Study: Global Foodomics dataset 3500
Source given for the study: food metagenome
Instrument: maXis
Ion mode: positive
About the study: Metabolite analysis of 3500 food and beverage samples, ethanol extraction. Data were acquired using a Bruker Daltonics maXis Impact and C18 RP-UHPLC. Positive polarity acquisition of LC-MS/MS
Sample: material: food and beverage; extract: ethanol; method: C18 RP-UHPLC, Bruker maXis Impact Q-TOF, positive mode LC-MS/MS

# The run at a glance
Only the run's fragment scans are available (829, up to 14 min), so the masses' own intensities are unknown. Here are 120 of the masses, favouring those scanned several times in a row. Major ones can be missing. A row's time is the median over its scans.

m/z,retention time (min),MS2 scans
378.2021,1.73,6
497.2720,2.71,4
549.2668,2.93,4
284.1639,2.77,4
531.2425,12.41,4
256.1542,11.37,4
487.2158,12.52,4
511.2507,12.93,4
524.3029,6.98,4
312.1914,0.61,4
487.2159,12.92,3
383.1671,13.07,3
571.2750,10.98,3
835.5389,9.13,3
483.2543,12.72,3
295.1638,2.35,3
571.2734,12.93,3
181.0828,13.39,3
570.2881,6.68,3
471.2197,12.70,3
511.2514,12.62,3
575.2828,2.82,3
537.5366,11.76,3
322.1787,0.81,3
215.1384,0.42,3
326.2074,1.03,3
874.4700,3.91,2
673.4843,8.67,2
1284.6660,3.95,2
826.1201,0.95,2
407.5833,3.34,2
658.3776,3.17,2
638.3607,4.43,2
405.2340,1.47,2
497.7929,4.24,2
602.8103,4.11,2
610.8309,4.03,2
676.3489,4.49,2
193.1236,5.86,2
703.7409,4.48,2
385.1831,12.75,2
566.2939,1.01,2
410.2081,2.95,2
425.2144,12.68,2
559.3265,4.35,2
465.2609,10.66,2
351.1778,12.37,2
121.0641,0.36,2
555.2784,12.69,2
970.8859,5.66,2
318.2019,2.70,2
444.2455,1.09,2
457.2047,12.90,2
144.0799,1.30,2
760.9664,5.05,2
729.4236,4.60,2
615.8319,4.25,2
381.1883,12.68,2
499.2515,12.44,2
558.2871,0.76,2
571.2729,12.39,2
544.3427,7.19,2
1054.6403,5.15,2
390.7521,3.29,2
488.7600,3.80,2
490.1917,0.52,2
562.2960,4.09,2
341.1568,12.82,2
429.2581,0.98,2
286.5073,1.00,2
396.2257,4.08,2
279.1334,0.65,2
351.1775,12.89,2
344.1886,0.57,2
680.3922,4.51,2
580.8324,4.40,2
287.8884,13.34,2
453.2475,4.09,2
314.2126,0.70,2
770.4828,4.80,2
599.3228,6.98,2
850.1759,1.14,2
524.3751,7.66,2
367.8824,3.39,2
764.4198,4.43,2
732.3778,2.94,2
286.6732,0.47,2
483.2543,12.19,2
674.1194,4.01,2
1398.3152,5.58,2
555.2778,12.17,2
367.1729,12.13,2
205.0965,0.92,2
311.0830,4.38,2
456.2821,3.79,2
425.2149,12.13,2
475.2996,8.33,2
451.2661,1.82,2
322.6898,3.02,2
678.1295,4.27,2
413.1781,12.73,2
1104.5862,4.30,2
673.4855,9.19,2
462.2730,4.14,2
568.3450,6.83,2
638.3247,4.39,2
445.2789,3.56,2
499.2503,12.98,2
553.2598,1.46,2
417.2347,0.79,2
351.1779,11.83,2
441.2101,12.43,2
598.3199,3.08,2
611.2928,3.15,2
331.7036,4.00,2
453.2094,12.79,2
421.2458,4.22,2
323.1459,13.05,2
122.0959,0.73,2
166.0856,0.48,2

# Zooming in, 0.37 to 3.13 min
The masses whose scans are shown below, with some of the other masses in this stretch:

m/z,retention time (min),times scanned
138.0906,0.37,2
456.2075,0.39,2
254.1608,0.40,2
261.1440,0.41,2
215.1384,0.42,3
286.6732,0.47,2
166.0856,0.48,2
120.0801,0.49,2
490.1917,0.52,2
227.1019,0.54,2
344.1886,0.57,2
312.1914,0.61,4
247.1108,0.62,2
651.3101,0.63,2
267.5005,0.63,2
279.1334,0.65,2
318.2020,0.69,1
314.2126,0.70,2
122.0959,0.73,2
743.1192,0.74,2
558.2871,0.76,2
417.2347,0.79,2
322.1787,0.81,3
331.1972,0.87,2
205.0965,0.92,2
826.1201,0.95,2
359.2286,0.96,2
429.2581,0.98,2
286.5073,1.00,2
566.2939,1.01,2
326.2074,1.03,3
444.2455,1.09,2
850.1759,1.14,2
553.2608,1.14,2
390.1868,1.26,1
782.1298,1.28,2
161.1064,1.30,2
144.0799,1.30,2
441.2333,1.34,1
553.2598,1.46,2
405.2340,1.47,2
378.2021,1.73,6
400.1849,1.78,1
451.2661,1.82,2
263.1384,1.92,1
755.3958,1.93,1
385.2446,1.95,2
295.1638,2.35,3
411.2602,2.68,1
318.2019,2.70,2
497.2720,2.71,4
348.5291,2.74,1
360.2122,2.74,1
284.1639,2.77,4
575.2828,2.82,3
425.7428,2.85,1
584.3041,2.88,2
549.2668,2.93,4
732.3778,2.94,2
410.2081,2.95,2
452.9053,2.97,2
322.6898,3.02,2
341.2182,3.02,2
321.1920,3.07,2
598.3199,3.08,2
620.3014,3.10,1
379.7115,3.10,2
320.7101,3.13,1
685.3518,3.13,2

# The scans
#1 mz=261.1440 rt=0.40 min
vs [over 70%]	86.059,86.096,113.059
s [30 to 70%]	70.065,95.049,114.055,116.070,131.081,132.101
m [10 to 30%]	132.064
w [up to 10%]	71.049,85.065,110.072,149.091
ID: [M+H]+ of C11H20N2O5, probably CC(=CC(=O)N(O)CCCC(N)C(=O)O)CCO. Confidence 0.75. Likely class: Carboxylic acids and derivatives.
Candidates for C11H20N2O5 [M+H]+, with the chance of each:
  CC(=CC(=O)N(O)CCCC(N)C(=O)O)CCO, p=0.75
  none of these, p=0.25
Peaks:
  149.091: C5H13N2O3+
  132.101: C6H14NO2+
  132.064: C5H10NO3+
  131.081: C5H11N2O2+
  116.070: C5H10NO2+
  114.055: C5H8NO2+
  113.059: C6H9O2+
  95.049: C6H7O+
  86.096: C5H12N+
  86.059: C4H8NO+
  85.065: C5H9O+
  71.049: C4H7O+
  70.065: C4H8N+

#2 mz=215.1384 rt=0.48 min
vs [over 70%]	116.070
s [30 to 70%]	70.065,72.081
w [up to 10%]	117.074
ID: [M+H]+ of C10H18N2O3; probably Valylproline, CC(C)C(N)C(=O)N1CCCC1C(=O)O or a near isomer. Confidence 0.77. Likely class: Carboxylic acids and derivatives.
Peaks:
  116.070: C5H10NO2+ loss of C5H9NO
  72.081: C4H10N+
  70.065: C4H8N+

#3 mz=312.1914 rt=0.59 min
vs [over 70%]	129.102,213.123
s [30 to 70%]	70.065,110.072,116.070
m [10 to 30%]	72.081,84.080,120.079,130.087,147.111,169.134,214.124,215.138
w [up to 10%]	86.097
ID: Tentatively Val-pro-pro, CC(C)C(N)C(=O)N1CCCC1C(=O)N1CCCC1C(=O)O or a related isomer (C15H25N3O4, [M+H]+). Confidence 0.60. Likely class: Polypeptides.
Peaks:
  215.138: C10H19N2O3+ loss of C5H7NO
  213.123: C10H17N2O3+ loss of C5H9NO
  169.134: C9H17N2O+
  147.111: C6H15N2O2+
  130.087: C6H12NO2+
  129.102: C6H13N2O+
  116.070: C5H10NO2+
  110.072: C5H8N3+
  86.097: C5H12N+
  84.080: C5H10N+
  72.081: C4H10N+
  70.065: C4H8N+

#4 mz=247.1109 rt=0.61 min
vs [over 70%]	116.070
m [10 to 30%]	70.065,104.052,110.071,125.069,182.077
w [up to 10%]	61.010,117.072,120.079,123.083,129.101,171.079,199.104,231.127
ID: [M+H]+ of C10H18N2O3S; probably Methionylproline, CSCCC(N)C(=O)N1CCCC1C(=O)O or a near isomer. Confidence 0.75. Likely class: Carboxylic acids and derivatives.
Peaks:
  129.101: C6H13N2O+
  125.069: C6H9N2O+
  120.079: C8H10N+
  116.070: C5H10NO2+
  104.052: C4H10NS+
  70.065: C4H8N+
  61.010: C2H5S+

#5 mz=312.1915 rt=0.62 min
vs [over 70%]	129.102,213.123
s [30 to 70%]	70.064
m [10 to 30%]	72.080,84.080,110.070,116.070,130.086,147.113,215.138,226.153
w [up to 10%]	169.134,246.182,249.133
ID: Tentatively Val-pro-pro, CC(C)C(N)C(=O)N1CCCC1C(=O)N1CCCC1C(=O)O or a related isomer (C15H25N3O4, [M+H]+). Confidence 0.59. Likely class: Polypeptides.
Peaks:
  246.182: C11H24N3O3+ loss of C4H2O
  226.153: C11H20N3O2+ loss of C4H6O2
  215.138: C10H19N2O3+ loss of C5H7NO
  213.123: C10H17N2O3+ loss of C5H9NO
  169.134: C9H17N2O+
  147.113: C6H15N2O2+
  130.086: C6H12NO2+
  129.102: C6H13N2O+
  116.070: C5H10NO2+
  110.070: C5H8N3+
  84.080: C5H10N+
  72.080: C4H10N+
  70.064: C4H8N+

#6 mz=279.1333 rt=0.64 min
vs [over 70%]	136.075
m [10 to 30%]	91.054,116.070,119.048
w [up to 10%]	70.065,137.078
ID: [M+H]+ of C14H18N2O4; probably tyrosyl-proline, NC(Cc1ccc(O)cc1)C(=O)N1CCCC1C(=O)O or a near isomer. Confidence 0.78. Likely class: Carboxylic acids and derivatives.
Peaks:
  136.075: C8H10NO+
  119.048: C8H7O+
  116.070: C5H10NO2+
  91.054: C7H7+
  70.065: C4H8N+

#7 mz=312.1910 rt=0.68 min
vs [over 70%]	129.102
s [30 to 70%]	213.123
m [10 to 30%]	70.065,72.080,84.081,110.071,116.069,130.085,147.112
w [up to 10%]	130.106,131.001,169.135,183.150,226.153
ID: Tentatively Val-pro-pro, CC(C)C(N)C(=O)N1CCCC1C(=O)N1CCCC1C(=O)O or a related isomer (C15H25N3O4, [M+H]+). Confidence 0.60. Likely class: Polypeptides.
Peaks:
  226.153: C11H20N3O2+ loss of C4H6O2
  213.123: C10H17N2O3+ loss of C5H9NO
  183.150: C10H19N2O+
  147.112: C6H15N2O2+
  130.085: C6H12NO2+
  129.102: C6H13N2O+
  116.069: C5H10NO2+
  110.071: C5H8N3+
  84.081: C5H10N+
  72.080: C4H10N+
  70.065: C4H8N+

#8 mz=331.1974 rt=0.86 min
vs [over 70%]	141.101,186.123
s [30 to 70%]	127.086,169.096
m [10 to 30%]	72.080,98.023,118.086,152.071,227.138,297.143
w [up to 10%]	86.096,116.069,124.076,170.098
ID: Tentatively Asn-Val-Val, CC(C)C(NC(=O)C(NC(=O)C(N)CC(N)=O)C(C)C)C(=O)O or a related isomer (C14H26N4O5, [M+H]+). Confidence 0.61.
Peaks:
  227.138: C11H19N2O3+
  186.123: C8H16N3O2+
  169.096: C8H13N2O2+
  152.071: C8H10NO2+
  141.101: C7H13N2O+
  127.086: C6H11N2O+
  124.076: C7H10NO+
  118.086: C5H12NO2+
  116.069: C5H10NO2+
  98.023: C4H4NO2+
  86.096: C5H12N+
  72.080: C4H10N+

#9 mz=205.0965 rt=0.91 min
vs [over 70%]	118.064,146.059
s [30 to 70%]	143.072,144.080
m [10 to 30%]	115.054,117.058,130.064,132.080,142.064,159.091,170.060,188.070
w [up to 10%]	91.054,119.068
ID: [M+H]+ of C11H12N2O2, probably Tryptophan, NC(Cc1c[nH]c2ccccc12)C(=O)O. Confidence 0.72. Likely class: Indoles and derivatives.
Candidates for C11H12N2O2 [M+H]+, with the chance of each:
  Tryptophan, NC(Cc1c[nH]c2ccccc12)C(=O)O, p=0.72
  none of these, p=0.28
Peaks:
  188.070: C11H10NO2+ loss of NH3
  170.060: C11H8NO+ loss of H2O + NH3
  159.091: C10H11N2+ tryptophan immonium
  146.059: C9H8NO+ loss of C2H5NO
  144.080: C10H10N+ loss of CH3NO2
  142.064: C10H8N+ loss of CH5NO2
  132.080: C9H10N+ loss of C2H3NO2
  130.064: C9H8N+ indolylmethyl (quinolinium)
  118.064: C8H8N+ loss of C3H5NO2
  115.054: C9H7+ loss of C2H6N2O2
  91.054: C7H7+

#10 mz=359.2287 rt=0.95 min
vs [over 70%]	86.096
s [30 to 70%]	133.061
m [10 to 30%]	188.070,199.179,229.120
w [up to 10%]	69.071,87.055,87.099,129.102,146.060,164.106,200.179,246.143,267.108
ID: Tentatively Ile-Leu-Asn, CCC(C)C(N)C(=O)NC(CC(C)C)C(=O)NC(CC(N)=O)C(=O)O or a related isomer (C16H30N4O5, [M+H]+). Confidence 0.50. Likely class: Polypeptides.
Candidates for C16H30N4O5 [M+H]+, with the chance of each:
  Ile-Leu-Asn, CCC(C)C(N)C(=O)NC(CC(C)C)C(=O)NC(CC(N)=O)C(=O)O, p=0.10
  Leu-Leu-Asn, CC(C)CC(N)C(=O)NC(CC(C)C)C(=O)NC(CC(N)=O)C(=O)O, p=0.06
  Leu-Ile-Asn, CCC(C)C(NC(=O)C(N)CC(C)C)C(=O)NC(CC(N)=O)C(=O)O, p=0.05
  Ile-Ile-Asn, CCC(C)C(N)C(=O)NC(C(=O)NC(CC(N)=O)C(=O)O)C(C)CC, p=0.05
  none of these, p=0.74
Peaks:
  246.143: C10H20N3O4+
  199.179: C11H23N2O+
  188.070: C11H10NO2+
  164.106: C10H14NO+
  146.060: C9H8NO+
  133.061: C4H9N2O3+
  129.102: C6H13N2O+
  87.055: C3H7N2O+
  86.096: C5H12N+
  69.071: C5H9+

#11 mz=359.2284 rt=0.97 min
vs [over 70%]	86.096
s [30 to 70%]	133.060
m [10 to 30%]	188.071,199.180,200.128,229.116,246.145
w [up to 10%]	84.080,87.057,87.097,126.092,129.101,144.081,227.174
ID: Tentatively Ile-Leu-Asn, CCC(C)C(N)C(=O)NC(CC(C)C)C(=O)NC(CC(N)=O)C(=O)O or a related isomer (C16H30N4O5, [M+H]+). Confidence 0.51. Likely class: Polypeptides.
Candidates for C16H30N4O5 [M+H]+, with the chance of each:
  Ile-Leu-Asn, CCC(C)C(N)C(=O)NC(CC(C)C)C(=O)NC(CC(N)=O)C(=O)O, p=0.10
  Leu-Leu-Asn, CC(C)CC(N)C(=O)NC(CC(C)C)C(=O)NC(CC(N)=O)C(=O)O, p=0.06
  Leu-Ile-Asn, CCC(C)C(NC(=O)C(N)CC(C)C)C(=O)NC(CC(N)=O)C(=O)O, p=0.05
  Ile-Ile-Asn, CCC(C)C(N)C(=O)NC(C(=O)NC(CC(N)=O)C(=O)O)C(C)CC, p=0.05
  none of these, p=0.74
Peaks:
  246.145: C10H20N3O4+
  229.116: C10H17N2O4+
  227.174: C12H23N2O2+
  200.128: C10H18NO3+
  199.180: C11H23N2O+
  188.071: C11H10NO2+
  144.081: C10H10N+
  133.060: C4H9N2O3+
  129.101: C6H13N2O+
  126.092: C7H12NO+
  87.057: C3H7N2O+
  86.096: C5H12N+
  84.080: C5H10N+

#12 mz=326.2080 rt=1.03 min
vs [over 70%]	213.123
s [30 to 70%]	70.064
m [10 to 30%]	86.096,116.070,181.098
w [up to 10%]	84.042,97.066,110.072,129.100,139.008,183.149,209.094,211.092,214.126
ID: Tentatively Ile-Pro-Pro, CCC(C)C(N)C(=O)N1CCCC1C(=O)N1CCCC1C(=O)O or a related isomer (C16H27N3O4, [M+H]+). Confidence 0.53. Likely class: Polypeptides.
Peaks:
  213.123: C10H17N2O3+
  183.149: C10H19N2O+
  181.098: C9H13N2O2+
  129.100: C6H13N2O+
  116.070: C5H10NO2+
  110.072: C5H8N3+
  97.066: C6H9O+
  86.096: C5H12N+
  70.064: C4H8N+

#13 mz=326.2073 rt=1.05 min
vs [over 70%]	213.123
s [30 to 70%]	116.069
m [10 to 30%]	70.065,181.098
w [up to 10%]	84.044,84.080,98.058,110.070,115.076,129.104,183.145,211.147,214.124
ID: Tentatively Ile-Pro-Pro, CCC(C)C(N)C(=O)N1CCCC1C(=O)N1CCCC1C(=O)O or a related isomer (C16H27N3O4, [M+H]+). Confidence 0.52. Likely class: Polypeptides.
Candidates for C16H27N3O4 [M+H]+, with the chance of each:
  Ile-Pro-Pro, CCC(C)C(N)C(=O)N1CCCC1C(=O)N1CCCC1C(=O)O, p=0.34
  Leu-Pro-Pro, CC(C)CC(N)C(=O)N1CCCC1C(=O)N1CCCC1C(=O)O, p=0.30
  none of these, p=0.36
Peaks:
  213.123: C10H17N2O3+
  181.098: C9H13N2O2+
  116.069: C5H10NO2+
  115.076: C6H11O2+
  110.070: C5H8N3+
  98.058: C5H8NO+
  84.080: C5H10N+
  84.044: C4H6NO+
  70.065: C4H8N+

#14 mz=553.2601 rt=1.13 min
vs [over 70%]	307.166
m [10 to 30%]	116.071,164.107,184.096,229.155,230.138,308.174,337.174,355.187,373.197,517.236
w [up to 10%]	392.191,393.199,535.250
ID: Ion formula probably C23H41N2O13+. Confidence 0.52.
Peaks:
  535.250: C23H39N2O12+ loss of H2O
  517.236: C23H37N2O11+ loss of 2 H2O
  393.199: C20H29N2O6+
  392.191: C17H30NO9+
  373.197: C17H29N2O7+
  230.138: C11H20NO4+
  229.155: C11H21N2O3+
  184.096: C9H14NO3+
  164.107: C10H14NO+
  116.071: C5H10NO2+

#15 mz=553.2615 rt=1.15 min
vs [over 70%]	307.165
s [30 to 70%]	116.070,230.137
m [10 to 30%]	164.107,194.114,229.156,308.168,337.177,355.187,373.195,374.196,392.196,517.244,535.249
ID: Ion formula probably C23H41N2O13+. Confidence 0.52.
Peaks:
  535.249: C23H39N2O12+ loss of H2O
  517.244: C23H37N2O11+ loss of 2 H2O
  373.195: C17H29N2O7+
  230.137: C11H20NO4+
  229.156: C11H21N2O3+
  164.107: C10H14NO+
  116.070: C5H10NO2+

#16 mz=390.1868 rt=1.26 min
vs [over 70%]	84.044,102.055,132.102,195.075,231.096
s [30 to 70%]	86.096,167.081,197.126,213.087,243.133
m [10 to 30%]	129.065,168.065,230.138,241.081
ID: Tentatively Glu-Glu-Ile, CCC(C)C(NC(=O)C(CCC(=O)O)NC(=O)C(N)CCC(=O)O)C(=O)O or a related isomer (C16H27N3O8, [M+H]+). Confidence 0.52.
Peaks:
  243.133: C11H19N2O4+
  241.081: C10H13N2O5+
  231.096: C9H15N2O5+
  230.138: C11H20NO4+
  213.087: C9H13N2O4+
  197.126: C10H17N2O2+
  195.075: C9H11N2O3+
  168.065: C8H10NO3+
  167.081: C8H11N2O2+
  132.102: C6H14NO2+
  129.065: C5H9N2O2+
  102.055: C4H8NO2+
  86.096: C5H12N+
  84.044: C4H6NO+

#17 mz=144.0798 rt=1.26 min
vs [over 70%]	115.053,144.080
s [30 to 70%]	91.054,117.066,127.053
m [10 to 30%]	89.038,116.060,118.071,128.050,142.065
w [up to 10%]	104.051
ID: Ion formula probably C10H10N+. A better scan would help confirm this. Confidence 0.71.
Peaks:
  144.080: C10H10N+ (precursor)
  128.050: C9H6N+ loss of CH4
  127.053: C10H7+ loss of NH3
  115.053: C9H7+ loss of CH3N
  104.051: C7H6N+ loss of C3H4
  91.054: C7H7+ loss of C3H3N
  89.038: C7H5+ loss of C3H5N

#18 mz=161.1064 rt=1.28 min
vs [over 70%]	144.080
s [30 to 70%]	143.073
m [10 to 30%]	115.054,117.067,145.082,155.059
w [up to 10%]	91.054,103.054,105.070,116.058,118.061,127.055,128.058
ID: [M+H]+ of C10H12N2; best candidate, uncertain: Tryptamine, NCCc1c[nH]c2ccccc12. A better scan would help confirm this. Confidence 0.67.
Candidates for C10H12N2 [M+H]+, with the chance of each:
  Tryptamine, NCCc1c[nH]c2ccccc12, p=0.67
  none of these, p=0.33
Peaks:
  144.080: C10H10N+ loss of NH3
  115.054: C9H7+ loss of CH6N2
  91.054: C7H7+ loss of C3H6N2

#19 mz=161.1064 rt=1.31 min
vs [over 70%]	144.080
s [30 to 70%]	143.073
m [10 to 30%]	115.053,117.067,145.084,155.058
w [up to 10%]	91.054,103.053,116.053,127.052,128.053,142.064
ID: [M+H]+ of C10H12N2; best candidate, uncertain: Tryptamine, NCCc1c[nH]c2ccccc12. A better scan would help confirm this. Confidence 0.61.
Candidates for C10H12N2 [M+H]+, with the chance of each:
  Tryptamine, NCCc1c[nH]c2ccccc12, p=0.61
  none of these, p=0.39
Peaks:
  144.080: C10H10N+ loss of NH3
  115.053: C9H7+ loss of CH6N2
  91.054: C7H7+ loss of C3H6N2

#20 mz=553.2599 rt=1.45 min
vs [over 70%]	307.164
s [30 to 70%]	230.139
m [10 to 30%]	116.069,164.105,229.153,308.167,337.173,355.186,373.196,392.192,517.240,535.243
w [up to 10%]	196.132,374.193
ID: Ion formula probably C23H41N2O13+. Confidence 0.52.
Peaks:
  535.243: C23H39N2O12+ loss of H2O
  517.240: C23H37N2O11+ loss of 2 H2O
  392.192: C17H30NO9+
  374.193: C21H28NO5+
  373.196: C17H29N2O7+
  230.139: C11H20NO4+
  229.153: C11H21N2O3+
  196.132: C11H18NO2+
  164.105: C10H14NO+
  116.069: C5H10NO2+

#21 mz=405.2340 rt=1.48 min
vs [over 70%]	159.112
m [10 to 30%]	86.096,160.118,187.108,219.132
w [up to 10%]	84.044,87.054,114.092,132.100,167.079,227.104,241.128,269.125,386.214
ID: Tentatively CC(C)CC(NC(=O)C(NC(=O)C(N)CO)C(C)C)C(=O)NC(CO)C(=O)O or a related isomer (C17H32N4O7, [M+H]+). Confidence 0.52. Likely class: Polypeptides.
Candidates for C17H32N4O7 [M+H]+, with the chance of each:
  CC(C)CC(NC(=O)C(NC(=O)C(N)CO)C(C)C)C(=O)NC(CO)C(=O)O, p=0.40
  CCC(C)C(NC(=O)C(NC(=O)C(N)CO)C(C)C)C(=O)NC(CO)C(=O)O (in silico), p=0.04
  none of these, p=0.56
Peaks:
  219.132: C9H19N2O4+
  187.108: C8H15N2O3+
  159.112: C7H15N2O2+
  114.092: C6H12NO+
  87.054: C3H7N2O+
  86.096: C5H12N+
  84.044: C4H6NO+

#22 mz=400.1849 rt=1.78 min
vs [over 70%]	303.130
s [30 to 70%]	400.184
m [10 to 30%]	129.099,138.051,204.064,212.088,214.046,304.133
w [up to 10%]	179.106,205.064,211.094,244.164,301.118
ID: Tentatively Tyr-Val-Pro, CC(C)C(NC(=O)C(N)Cc1ccc(O)cc1)C(=O)N1CCCC1C(=O)O or a related isomer (C19H27N3O5, [M+Na]+). Confidence 0.51. Likely class: Carboxylic acids and derivatives.
Candidates for C19H27N3O5 [M+Na]+, with the chance of each:
  Tyr-Val-Pro, CC(C)C(NC(=O)C(N)Cc1ccc(O)cc1)C(=O)N1CCCC1C(=O)O, p=0.17
  Val-Tyr-Pro, CC(C)C(N)C(=O)NC(Cc1ccc(O)cc1)C(=O)N1CCCC1C(=O)O, p=0.12
  none of these, p=0.71
Peaks:
  400.184: C19H27N3NaO5+ (precursor)
  212.088: C8H15NNaO4+
  179.106: C11H15O2+

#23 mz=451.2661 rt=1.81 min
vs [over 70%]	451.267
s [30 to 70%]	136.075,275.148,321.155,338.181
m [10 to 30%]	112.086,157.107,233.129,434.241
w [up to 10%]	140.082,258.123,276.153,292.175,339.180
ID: Tentatively Arg-Tyr-Ile, CCC(C)C(NC(=O)C(Cc1ccc(O)cc1)NC(=O)C(N)CCCN=C(N)N)C(=O)O or a related isomer (C21H34N6O5, [M+H]+). Confidence 0.51. Likely class: Polypeptides.
Candidates for C21H34N6O5 [M+H]+, with the chance of each:
  Arg-Tyr-Ile, CCC(C)C(NC(=O)C(Cc1ccc(O)cc1)NC(=O)C(N)CCCN=C(N)N)C(=O)O, p=0.05
  Arg-Tyr-Leu, CC(C)CC(NC(=O)C(Cc1ccc(O)cc1)NC(=O)C(N)CCCN=C(N)N)C(=O)O, p=0.05
  none of these, p=0.90
Peaks:
  451.267: C21H35N6O5+ (precursor)
  434.241: C21H32N5O5+ loss of NH3
  338.181: C15H24N5O4+
  321.155: C15H21N4O4+
  292.175: C14H22N5O2+
  258.123: C14H16N3O2+
  233.129: C13H17N2O2+
  157.107: C6H13N4O+
  140.082: C6H10N3O+
  136.075: C8H10NO+
  112.086: C5H10N3+

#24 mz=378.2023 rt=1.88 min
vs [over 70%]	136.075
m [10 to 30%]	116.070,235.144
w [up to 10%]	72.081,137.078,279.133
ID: Elutes with scan 22, and together they fit one molecule, C19H27N3O5, as [M+Na]+ there and [M+H]+ here. [M+H]+ of C19H27N3O5; probably Tyr-Val-Pro, CC(C)C(NC(=O)C(N)Cc1ccc(O)cc1)C(=O)N1CCCC1C(=O)O or a near isomer. Confidence 0.79. Likely class: Carboxylic acids and derivatives.
Peaks:
  235.144: C13H19N2O2+
  136.075: C8H10NO+
  116.070: C5H10NO2+
  72.081: C4H10N+

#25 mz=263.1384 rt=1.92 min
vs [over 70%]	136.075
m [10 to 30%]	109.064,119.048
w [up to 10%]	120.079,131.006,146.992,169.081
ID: [M+H]+ of C14H18N2O3; best candidate, uncertain: Methohexital, C=CCC1(C(C)C#CCC)C(=O)NC(=O)N(C)C1=O. Confidence 0.62.
Candidates for C14H18N2O3 [M+H]+, with the chance of each:
  Methohexital, C=CCC1(C(C)C#CCC)C(=O)NC(=O)N(C)C1=O, p=0.62
  none of these, p=0.38
Peaks:
  136.075: C8H10NO+
  120.079: C8H10N+
  119.048: C8H7O+
  109.064: C7H9O+

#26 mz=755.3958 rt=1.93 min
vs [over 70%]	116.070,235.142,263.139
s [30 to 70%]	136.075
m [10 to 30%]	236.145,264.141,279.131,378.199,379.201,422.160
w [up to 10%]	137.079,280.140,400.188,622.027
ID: Tentatively Tyr-Val-Pro, CC(C)C(NC(=O)C(N)Cc1ccc(O)cc1)C(=O)N1CCCC1C(=O)O or a related isomer (C19H27N3O5, [2M+H]+). Another ion of the same compound would help confirm this. Confidence 0.63.
Peaks:
  422.160: C24H24NO6+
  263.139: C14H19N2O3+
  136.075: C8H10NO+
  116.070: C5H10NO2+

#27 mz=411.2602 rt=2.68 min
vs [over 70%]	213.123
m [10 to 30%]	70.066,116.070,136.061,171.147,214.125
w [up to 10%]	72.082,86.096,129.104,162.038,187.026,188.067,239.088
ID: Tentatively CC(C)C(N)C(=O)NC(C(=O)N1CCCC1C(=O)N1CCCC1C(=O)O)C(C)C or a related isomer (C20H34N4O5, [M+H]+). Confidence 0.53. Likely class: Polypeptides.
Candidates for C20H34N4O5 [M+H]+, with the chance of each:
  CC(C)C(N)C(=O)NC(C(=O)N1CCCC1C(=O)N1CCCC1C(=O)O)C(C)C, p=0.43
  none of these, p=0.57
Peaks:
  213.123: C10H17N2O3+
  188.067: C6H10N3O4+
  171.147: C9H19N2O+
  162.038: C5H8NO5+
  136.061: C4H10NO4+
  116.070: C5H10NO2+
  72.082: C4H10N+
  70.066: C4H8N+

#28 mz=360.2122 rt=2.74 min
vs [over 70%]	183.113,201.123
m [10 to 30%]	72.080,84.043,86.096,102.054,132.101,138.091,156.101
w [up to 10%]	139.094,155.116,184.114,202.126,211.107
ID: Tentatively Glu-Val-Leu, CC(C)CC(NC(=O)C(NC(=O)C(N)CCC(=O)O)C(C)C)C(=O)O or a related isomer (C16H29N3O6, [M+H]+). Confidence 0.52.
Candidates for C16H29N3O6 [M+H]+, with the chance of each:
  Glu-Val-Leu, CC(C)CC(NC(=O)C(NC(=O)C(N)CCC(=O)O)C(C)C)C(=O)O, p=0.32
  Glu-Val-Ile, CCC(C)C(NC(=O)C(NC(=O)C(N)CCC(=O)O)C(C)C)C(=O)O, p=0.11
  none of these, p=0.57
Peaks:
  211.107: C10H15N2O3+
  201.123: C9H17N2O3+
  183.113: C9H15N2O2+
  156.101: C8H14NO2+
  155.116: C8H15N2O+
  138.091: C8H12NO+
  132.101: C6H14NO2+
  102.054: C4H8NO2+
  86.096: C5H12N+
  84.043: C4H6NO+
  72.080: C4H10N+

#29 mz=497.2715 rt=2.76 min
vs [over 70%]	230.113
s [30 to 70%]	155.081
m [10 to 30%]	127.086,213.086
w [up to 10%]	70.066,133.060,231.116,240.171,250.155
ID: Tentatively CCC(C)C(NC(=O)C1CCCN1C(=O)CN)C(=O)N1CCCC1C(=O)NC(CC(N)=O)C(=O)O or a related isomer (C22H36N6O7, [M+H]+). Confidence 0.52. Likely class: Polypeptides.
Peaks:
  230.113: C9H16N3O4+
  155.081: C7H11N2O2+
  133.060: C4H9N2O3+
  127.086: C6H11N2O+
  70.066: C4H8N+

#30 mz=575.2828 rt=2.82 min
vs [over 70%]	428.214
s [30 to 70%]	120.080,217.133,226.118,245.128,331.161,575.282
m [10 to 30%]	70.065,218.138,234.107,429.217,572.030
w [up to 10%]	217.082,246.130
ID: [M+H]+ of C27H38N6O8; probably NC(=O)CCC(NC(=O)C1CCCN1C(=O)C1CCCN1C(=O)C(N)Cc1ccccc1)C(=O)NC(CO)C(=O)O or a near isomer. Confidence 0.76. Likely class: Polypeptides.
Peaks:
  575.282: C27H39N6O8+ (precursor)
  245.128: C14H17N2O2+
  234.107: C8H16N3O5+
  226.118: C10H16N3O3+
  217.133: C13H17N2O+
  120.080: C8H10N+
  70.065: C4H8N+

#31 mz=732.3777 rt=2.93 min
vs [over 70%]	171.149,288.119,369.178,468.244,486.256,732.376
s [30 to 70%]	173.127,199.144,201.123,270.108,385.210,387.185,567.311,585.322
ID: Likely formula C31H53N7O13 ([M+H]+, ion C31H54N7O13+). Confidence 0.79.
Candidates for C31H53N7O13 [M+H]+, with the chance of each:
  CC(C)C(N)C(=O)NC(C(=O)NCC(=O)NC(CCC(=O)O)C(=O)NC(C(=O)NC(C(=O)NC(CCC(=O)O)C(=O)O)C(C)C)C(C)O)C(C)C (in silico), p=0.17
  none of these, p=0.83
Peaks:
  732.376: C31H54N7O13+ (precursor)
  201.123: C9H17N2O3+
  199.144: C10H19N2O2+
  173.127: C8H17N2O2+
  171.149: C9H19N2O+

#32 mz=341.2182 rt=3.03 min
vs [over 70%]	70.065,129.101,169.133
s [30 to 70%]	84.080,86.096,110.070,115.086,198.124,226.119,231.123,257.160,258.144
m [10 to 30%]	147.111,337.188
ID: Likely formula C16H28N4O4 ([M+H]+, ion C16H29N4O4+). Confidence 0.81.
Peaks:
  258.144: C11H20N3O4+ loss of C5H9N
  257.160: C11H21N4O3+ loss of C5H8O
  226.119: C10H16N3O3+
  198.124: C9H16N3O2+
  169.133: C9H17N2O+
  147.111: C6H15N2O2+
  129.101: C6H13N2O+
  115.086: C5H11N2O+
  110.070: C5H8N3+
  86.096: C5H12N+
  84.080: C5H10N+
  70.065: C4H8N+

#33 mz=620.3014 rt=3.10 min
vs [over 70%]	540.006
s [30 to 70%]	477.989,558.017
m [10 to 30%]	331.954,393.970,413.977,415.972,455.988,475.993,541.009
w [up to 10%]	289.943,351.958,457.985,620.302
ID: Ion formula C26H43N7NaO9+; adduct and structure open. Another ion of the same compound would help confirm this. Some main peaks are unassigned, so the spectrum may be mixed.

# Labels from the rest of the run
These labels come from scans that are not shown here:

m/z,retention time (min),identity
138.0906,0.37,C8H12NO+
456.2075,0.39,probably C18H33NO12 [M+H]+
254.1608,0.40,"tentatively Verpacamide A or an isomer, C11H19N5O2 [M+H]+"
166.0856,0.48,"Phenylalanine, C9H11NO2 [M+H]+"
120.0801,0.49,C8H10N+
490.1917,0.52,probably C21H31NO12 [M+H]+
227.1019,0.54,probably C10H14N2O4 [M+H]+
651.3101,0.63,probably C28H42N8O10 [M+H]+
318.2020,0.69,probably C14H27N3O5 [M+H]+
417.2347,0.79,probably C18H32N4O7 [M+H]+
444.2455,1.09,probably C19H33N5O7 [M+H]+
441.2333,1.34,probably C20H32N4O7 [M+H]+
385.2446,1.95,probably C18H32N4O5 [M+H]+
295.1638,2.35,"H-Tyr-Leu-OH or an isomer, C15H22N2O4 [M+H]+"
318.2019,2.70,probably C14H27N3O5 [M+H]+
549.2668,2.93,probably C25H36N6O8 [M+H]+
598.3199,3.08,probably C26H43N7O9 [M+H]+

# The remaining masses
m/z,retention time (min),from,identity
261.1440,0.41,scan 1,"likely CC(=CC(=O)N(O)CCCC(N)C(=O)O)CCO, C11H20N2O5 [M+H]+"
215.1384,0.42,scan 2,"likely Valylproline or an isomer, C10H18N2O3 [M+H]+"
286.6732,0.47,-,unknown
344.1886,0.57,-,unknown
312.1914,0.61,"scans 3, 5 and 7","tentatively Val-pro-pro or an isomer, C15H25N3O4 [M+H]+"
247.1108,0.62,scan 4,"likely Methionylproline or an isomer, C10H18N2O3S [M+H]+"
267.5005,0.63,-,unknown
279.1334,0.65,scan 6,"likely tyrosyl-proline or an isomer, C14H18N2O4 [M+H]+"
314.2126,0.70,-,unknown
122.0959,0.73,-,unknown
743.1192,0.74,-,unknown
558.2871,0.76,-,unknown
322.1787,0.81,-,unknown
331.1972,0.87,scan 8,"tentatively Asn-Val-Val or an isomer, C14H26N4O5 [M+H]+"
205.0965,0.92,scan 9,"likely Tryptophan, C11H12N2O2 [M+H]+"
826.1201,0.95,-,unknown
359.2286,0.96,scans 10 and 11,"tentatively Ile-Leu-Asn or an isomer, C16H30N4O5 [M+H]+"
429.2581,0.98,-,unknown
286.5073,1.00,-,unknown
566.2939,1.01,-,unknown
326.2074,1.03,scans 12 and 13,"tentatively Ile-Pro-Pro or an isomer, C16H27N3O4 [M+H]+"
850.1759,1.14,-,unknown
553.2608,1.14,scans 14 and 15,tentatively C23H41N2O13+
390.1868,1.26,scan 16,"tentatively Glu-Glu-Ile or an isomer, C16H27N3O8 [M+H]+"
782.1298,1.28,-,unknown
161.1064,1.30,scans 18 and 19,"tentatively Tryptamine, C10H12N2 [M+H]+"
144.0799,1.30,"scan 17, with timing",probably [M+H-NH3]+ of the molecule that gives 161.1064 (tentatively Tryptamine)
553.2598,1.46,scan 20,tentatively C23H41N2O13+
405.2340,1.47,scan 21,"tentatively CC(C)CC(NC(=O)C(NC(=O)C(N)CO)C(C)C)C(=O)NC(CO)C(=O)O or an isomer, C17H32N4O7 [M+H]+"
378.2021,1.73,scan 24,"likely Tyr-Val-Pro or an isomer, C19H27N3O5 [M+H]+"
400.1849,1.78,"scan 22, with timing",probably [M+Na]+ of the molecule that gives 378.2021 (likely Tyr-Val-Pro or an isomer)
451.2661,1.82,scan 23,"tentatively Arg-Tyr-Ile or an isomer, C21H34N6O5 [M+H]+"
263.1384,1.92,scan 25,"tentatively Methohexital, C14H18N2O3 [M+H]+"
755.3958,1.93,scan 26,"tentatively Tyr-Val-Pro or an isomer, C19H27N3O5 [2M+H]+"
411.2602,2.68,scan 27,"tentatively CC(C)C(N)C(=O)NC(C(=O)N1CCCC1C(=O)N1CCCC1C(=O)O)C(C)C or an isomer, C20H34N4O5 [M+H]+"
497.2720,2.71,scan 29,"tentatively CCC(C)C(NC(=O)C1CCCN1C(=O)CN)C(=O)N1CCCC1C(=O)NC(CC(N)=O)C(=O)O or an isomer, C22H36N6O7 [M+H]+"
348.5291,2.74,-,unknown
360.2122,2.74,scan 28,"tentatively Glu-Val-Leu or an isomer, C16H29N3O6 [M+H]+"
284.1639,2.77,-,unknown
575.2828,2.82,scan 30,"likely NC(=O)CCC(NC(=O)C1CCCN1C(=O)C1CCCN1C(=O)C(N)Cc1ccccc1)C(=O)NC(CO)C(=O)O or an isomer, C27H38N6O8 [M+H]+"
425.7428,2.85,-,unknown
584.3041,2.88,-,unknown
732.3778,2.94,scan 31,probably C31H53N7O13 [M+H]+
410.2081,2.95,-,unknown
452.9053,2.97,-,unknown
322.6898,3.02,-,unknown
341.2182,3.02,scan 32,probably C16H28N4O4 [M+H]+
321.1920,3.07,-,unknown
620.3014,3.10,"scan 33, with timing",probably [M+Na]+ of the molecule that gives 598.3199 (C26H43N7O9)
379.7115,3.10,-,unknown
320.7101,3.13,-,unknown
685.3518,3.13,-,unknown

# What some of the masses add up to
- At 1.30 min, 2 masses probably come from one molecule, tentatively Tryptamine (C10H12N2): 161.1064 [M+H]+ and 144.0799 [M+H-NH3]+.
- At 1.73 min, 2 masses probably come from one molecule, likely Tyr-Val-Pro or an isomer (C19H27N3O5): 378.2021 [M+H]+ and 400.1849 [M+Na]+.
- At 3.08 min, 2 masses probably come from one molecule, C26H43N7O9: 598.3199 [M+H]+ and 620.3014 [M+Na]+.